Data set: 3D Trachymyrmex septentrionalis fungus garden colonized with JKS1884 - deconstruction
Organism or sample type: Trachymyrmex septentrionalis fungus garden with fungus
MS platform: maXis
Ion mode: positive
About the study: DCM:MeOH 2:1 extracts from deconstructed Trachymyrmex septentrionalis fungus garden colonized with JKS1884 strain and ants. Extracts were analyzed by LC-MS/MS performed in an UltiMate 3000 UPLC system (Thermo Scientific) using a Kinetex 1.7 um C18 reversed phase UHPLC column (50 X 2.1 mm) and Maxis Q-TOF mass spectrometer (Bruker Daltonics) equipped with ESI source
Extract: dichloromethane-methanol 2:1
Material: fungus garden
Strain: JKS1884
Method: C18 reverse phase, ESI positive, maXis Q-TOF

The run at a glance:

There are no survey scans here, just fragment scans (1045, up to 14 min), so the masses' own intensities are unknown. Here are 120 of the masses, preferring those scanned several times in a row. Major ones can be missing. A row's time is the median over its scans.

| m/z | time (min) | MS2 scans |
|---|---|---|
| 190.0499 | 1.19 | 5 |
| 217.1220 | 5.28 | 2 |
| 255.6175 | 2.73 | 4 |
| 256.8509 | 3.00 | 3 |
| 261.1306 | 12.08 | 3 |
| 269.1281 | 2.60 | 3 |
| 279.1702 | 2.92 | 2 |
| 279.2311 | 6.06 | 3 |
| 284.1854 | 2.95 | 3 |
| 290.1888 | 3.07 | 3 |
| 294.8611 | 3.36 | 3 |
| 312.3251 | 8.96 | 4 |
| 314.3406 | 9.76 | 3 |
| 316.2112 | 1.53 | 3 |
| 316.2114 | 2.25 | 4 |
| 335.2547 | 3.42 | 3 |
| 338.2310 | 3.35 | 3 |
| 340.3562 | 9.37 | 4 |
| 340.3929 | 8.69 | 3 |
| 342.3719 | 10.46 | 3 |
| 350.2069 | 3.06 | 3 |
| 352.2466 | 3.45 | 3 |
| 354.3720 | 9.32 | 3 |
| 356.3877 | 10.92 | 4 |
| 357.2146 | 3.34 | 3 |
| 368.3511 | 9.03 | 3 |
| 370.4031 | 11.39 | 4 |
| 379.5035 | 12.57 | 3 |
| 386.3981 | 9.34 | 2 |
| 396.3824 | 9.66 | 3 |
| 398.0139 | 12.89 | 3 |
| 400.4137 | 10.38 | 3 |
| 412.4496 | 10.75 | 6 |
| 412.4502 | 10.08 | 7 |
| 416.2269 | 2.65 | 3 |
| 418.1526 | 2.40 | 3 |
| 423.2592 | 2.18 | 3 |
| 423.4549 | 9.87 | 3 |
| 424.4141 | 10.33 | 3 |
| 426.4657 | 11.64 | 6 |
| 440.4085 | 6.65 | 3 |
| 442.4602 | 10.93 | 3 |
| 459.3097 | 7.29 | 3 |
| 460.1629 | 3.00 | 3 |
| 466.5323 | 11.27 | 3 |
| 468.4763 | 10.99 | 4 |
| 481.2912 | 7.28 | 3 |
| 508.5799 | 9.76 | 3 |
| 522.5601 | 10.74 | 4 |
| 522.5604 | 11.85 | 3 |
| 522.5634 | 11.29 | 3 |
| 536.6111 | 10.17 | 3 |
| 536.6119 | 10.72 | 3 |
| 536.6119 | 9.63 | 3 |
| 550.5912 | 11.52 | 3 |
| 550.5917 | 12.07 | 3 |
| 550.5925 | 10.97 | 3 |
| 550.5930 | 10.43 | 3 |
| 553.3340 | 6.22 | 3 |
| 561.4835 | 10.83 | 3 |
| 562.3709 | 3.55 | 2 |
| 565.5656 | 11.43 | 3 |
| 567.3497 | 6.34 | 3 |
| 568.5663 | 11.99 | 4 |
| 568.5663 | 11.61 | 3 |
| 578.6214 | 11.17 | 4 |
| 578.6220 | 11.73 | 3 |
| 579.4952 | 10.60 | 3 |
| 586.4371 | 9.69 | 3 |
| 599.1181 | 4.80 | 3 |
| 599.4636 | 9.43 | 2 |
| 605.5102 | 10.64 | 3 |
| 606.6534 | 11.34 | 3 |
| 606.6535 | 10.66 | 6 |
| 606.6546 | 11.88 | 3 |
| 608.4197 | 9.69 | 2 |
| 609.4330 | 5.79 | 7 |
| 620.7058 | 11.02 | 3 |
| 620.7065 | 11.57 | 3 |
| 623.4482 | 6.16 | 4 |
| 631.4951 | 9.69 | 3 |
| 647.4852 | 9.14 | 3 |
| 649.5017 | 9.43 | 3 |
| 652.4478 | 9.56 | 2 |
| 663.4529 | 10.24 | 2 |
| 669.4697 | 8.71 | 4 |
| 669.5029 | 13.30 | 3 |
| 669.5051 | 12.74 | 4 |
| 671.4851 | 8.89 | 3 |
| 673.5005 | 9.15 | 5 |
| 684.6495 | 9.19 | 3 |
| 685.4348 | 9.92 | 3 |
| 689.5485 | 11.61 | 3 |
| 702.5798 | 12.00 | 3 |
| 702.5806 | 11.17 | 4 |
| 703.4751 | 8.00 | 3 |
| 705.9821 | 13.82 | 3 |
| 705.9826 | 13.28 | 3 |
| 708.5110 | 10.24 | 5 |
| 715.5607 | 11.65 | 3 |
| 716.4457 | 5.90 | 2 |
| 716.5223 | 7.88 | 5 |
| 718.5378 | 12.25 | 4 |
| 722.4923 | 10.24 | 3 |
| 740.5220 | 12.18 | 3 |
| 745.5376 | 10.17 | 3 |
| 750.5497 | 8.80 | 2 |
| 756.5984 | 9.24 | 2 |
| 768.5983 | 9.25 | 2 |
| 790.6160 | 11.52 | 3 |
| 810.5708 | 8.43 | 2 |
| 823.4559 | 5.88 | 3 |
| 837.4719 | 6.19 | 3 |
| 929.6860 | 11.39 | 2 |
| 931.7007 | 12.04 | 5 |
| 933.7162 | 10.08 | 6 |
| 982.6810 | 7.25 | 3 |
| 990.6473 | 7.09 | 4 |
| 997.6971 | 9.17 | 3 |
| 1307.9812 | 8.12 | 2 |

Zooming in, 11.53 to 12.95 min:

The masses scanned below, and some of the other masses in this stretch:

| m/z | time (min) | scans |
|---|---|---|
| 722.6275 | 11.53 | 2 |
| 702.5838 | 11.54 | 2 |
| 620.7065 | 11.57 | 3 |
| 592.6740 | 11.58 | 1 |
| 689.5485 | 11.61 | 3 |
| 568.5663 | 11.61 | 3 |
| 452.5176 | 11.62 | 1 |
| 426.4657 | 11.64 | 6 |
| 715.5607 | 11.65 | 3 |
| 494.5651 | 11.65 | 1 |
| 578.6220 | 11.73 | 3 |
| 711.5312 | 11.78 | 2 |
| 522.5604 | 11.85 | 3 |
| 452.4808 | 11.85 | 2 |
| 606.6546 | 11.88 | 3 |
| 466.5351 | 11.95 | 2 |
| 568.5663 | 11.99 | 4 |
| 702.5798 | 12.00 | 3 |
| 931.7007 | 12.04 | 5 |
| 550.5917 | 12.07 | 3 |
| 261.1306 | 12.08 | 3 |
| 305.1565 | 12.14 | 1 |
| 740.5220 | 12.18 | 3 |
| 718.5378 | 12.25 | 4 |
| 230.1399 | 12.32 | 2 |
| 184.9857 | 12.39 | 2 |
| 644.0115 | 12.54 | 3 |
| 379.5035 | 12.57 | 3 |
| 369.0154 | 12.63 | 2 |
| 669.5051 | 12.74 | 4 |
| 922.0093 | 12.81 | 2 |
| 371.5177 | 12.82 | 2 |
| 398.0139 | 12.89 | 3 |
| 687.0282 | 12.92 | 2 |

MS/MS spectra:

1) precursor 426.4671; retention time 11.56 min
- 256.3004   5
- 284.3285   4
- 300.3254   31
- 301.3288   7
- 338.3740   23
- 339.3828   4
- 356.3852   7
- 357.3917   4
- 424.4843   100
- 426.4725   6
Best ion formula, uncertain: C28H60NO+. A better scan would help confirm this. Much of the strong signal is not assigned to this ion.

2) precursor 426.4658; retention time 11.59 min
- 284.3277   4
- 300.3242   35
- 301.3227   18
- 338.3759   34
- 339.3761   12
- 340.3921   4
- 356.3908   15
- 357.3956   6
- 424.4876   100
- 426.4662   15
Best ion formula, uncertain: C28H60NO+. A better scan would help confirm this.

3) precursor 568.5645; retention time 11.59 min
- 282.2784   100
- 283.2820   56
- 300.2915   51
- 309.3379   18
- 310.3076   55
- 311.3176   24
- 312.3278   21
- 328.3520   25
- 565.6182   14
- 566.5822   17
Best ion formula, uncertain: C36H74NO3+.
Annotated peaks:
- 282.2784 C18H36NO+
- 300.2915 C18H38NO2+
- 312.3278 C20H42NO+

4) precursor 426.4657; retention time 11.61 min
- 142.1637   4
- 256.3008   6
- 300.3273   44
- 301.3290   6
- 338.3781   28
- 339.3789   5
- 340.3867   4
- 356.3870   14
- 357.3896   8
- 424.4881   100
Best ion formula, uncertain: C28H60NO+. A better scan would help confirm this.

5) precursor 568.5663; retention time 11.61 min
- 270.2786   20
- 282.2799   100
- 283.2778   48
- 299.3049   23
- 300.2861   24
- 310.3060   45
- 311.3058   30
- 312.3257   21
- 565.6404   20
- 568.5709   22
Best ion formula, uncertain: C36H74NO3+. Much of the strong signal is not assigned to this ion.

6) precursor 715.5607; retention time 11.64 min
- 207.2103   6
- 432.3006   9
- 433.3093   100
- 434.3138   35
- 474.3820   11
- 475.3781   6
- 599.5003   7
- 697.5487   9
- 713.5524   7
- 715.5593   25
Tentative formulas, best first: C43H75N2O6+, score 0.32. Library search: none.

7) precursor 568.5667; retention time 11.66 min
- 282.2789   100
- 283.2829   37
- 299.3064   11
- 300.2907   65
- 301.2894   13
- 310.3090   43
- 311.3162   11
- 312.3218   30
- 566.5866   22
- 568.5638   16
Best ion formula, uncertain: C36H74NO3+.
Annotated peaks:
- 282.2789 C18H36NO+
- 300.2907 C18H38NO2+
- 301.2894 C22H37+
- 568.5638 precursor

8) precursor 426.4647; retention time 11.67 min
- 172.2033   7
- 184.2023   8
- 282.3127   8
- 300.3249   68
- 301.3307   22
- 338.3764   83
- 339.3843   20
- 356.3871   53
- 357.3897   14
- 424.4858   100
Best ion formula, uncertain: C28H60NO+. A better scan would help confirm this.

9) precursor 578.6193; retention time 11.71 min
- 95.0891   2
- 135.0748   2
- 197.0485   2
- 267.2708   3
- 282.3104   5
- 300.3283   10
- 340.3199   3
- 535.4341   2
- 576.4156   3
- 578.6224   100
Best ion formula, uncertain: C39H80NO+. A better scan would help confirm this.

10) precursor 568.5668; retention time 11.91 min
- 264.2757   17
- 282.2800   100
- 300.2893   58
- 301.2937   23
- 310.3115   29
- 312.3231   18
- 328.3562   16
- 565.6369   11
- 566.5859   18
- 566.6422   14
Best ion formula, uncertain: C36H74NO3+.
Annotated peaks:
- 282.2800 C18H36NO+
- 300.2893 C18H38NO2+
- 310.3115 C20H40NO+
- 328.3562 C21H46NO+

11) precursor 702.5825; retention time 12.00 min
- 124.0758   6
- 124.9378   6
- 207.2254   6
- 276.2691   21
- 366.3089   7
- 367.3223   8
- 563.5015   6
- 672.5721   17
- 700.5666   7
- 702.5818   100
Losses from the precursor: CH2O to 672.5721. No formula scored well. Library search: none.

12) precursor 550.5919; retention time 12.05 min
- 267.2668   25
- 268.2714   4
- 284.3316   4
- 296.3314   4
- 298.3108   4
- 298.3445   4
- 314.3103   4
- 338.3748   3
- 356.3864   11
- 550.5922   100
Best ion formula, uncertain: C37H76NO+. A better scan would help confirm this.

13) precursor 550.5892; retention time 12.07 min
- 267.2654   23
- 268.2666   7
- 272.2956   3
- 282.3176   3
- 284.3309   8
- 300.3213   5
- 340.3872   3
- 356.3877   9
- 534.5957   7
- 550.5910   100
Best ion formula, uncertain: C37H76NO+. A better scan would help confirm this.

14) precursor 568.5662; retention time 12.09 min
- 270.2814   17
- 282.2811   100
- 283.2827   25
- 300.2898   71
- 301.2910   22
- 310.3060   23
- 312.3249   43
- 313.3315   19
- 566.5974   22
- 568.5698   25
Best ion formula, uncertain: C36H74NO3+. A better scan would help confirm this.
Annotated peaks:
- 282.2811 C18H36NO+
- 300.2898 C18H38NO2+
- 312.3249 C20H42NO+
- 568.5698 precursor

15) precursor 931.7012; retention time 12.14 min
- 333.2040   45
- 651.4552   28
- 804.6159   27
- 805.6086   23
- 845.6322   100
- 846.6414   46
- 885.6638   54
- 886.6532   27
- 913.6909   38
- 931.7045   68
Losses from the precursor: H2O to 913.6909, C2H6O to 885.6638. No formula scored well. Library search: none.

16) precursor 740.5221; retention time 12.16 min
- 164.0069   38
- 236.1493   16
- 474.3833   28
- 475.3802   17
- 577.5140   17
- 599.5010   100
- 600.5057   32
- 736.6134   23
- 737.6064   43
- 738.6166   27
Composition C41H75NO8P+; not identified further.

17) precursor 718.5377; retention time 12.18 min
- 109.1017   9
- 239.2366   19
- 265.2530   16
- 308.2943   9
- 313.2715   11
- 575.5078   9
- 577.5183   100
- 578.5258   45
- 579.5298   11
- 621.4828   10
Level 3: PE 34:1 | C39H76NO8P | [M+H]+. Only the total of carbons and double bonds is known.
Annotated peaks:
- 109.1017 C8H13+
- 239.2366 C16H31O+
- 265.2530 C18H33O+
- 308.2943 C20H38NO+
- 577.5183 C37H69O4+
- 578.5258 C33H73NO4P+

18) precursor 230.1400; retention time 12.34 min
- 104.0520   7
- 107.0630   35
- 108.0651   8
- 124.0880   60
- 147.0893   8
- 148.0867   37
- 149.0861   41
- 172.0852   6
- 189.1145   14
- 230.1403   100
Best ion formula, uncertain: C12H16N5+. A better scan would help confirm this.
Annotated peaks:
- 124.0880 C6H10N3+
- 148.0867 C8H10N3+ (loss of C4H6N2)
- 189.1145 C10H13N4+ (loss of C2H3N)
- 230.1403 precursor

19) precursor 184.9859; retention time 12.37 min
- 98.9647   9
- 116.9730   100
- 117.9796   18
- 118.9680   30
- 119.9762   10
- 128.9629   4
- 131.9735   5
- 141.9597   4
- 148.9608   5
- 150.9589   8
Reads as inorganic or metal-containing ion.

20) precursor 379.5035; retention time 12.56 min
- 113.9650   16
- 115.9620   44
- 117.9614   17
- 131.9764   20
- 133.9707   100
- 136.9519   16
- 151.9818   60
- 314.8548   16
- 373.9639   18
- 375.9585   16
Reads as inorganic or metal-containing ion.

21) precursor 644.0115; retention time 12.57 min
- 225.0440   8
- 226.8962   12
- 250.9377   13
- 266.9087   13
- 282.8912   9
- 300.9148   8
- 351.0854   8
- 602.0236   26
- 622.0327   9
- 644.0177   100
Reads as inorganic or metal-containing ion.

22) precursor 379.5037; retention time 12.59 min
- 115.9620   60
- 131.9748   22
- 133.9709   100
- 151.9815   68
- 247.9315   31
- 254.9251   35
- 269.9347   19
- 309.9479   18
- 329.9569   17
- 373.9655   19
Reads as inorganic or metal-containing ion.

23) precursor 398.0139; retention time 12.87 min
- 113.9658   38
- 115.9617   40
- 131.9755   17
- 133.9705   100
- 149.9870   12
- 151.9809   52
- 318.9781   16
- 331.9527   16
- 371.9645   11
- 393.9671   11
Reads as inorganic or metal-containing ion.

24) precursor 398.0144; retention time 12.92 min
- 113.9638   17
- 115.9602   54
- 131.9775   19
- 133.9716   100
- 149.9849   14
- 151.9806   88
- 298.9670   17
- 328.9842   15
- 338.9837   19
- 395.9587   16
Reads as inorganic or metal-containing ion.

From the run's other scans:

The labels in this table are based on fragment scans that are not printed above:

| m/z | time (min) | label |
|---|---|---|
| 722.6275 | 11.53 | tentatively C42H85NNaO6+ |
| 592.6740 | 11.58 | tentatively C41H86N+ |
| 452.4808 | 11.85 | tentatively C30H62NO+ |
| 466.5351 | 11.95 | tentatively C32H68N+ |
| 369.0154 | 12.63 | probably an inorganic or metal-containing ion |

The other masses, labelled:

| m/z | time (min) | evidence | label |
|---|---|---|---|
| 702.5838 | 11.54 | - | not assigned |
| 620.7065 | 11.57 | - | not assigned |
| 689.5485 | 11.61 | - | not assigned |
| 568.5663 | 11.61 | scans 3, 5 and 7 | tentatively C36H74NO3+ |
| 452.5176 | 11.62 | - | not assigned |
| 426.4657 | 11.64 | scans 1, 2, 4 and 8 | tentatively C28H60NO+ (the spectrum may be mixed) |
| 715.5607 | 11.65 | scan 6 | not assigned |
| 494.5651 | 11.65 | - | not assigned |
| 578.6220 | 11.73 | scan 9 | tentatively C39H80NO+ |
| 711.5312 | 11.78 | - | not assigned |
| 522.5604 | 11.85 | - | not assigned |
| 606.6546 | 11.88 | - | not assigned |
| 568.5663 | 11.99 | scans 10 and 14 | tentatively C36H74NO3+ |
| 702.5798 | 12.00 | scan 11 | not assigned |
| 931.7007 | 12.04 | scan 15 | not assigned |
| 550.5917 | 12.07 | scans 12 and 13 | tentatively C37H76NO+ |
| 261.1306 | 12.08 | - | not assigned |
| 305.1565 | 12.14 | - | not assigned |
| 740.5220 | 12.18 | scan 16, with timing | probably C41H75NO8P+, though it may just be [M+Na]+ of the molecule that gives 718.5378 (PE 34:1) |
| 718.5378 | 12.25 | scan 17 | PE 34:1, C39H76NO8P [M+H]+ |
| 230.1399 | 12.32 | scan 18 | tentatively C12H16N5+ |
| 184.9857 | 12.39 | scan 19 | probably an inorganic or metal-containing ion |
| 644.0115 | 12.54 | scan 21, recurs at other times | probably an inorganic or metal-containing ion (perhaps background, or a peak's tail) |
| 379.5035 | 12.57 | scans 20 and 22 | probably an inorganic or metal-containing ion |
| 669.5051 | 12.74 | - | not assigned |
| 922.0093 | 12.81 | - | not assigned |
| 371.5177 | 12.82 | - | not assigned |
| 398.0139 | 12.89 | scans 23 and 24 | probably an inorganic or metal-containing ion |
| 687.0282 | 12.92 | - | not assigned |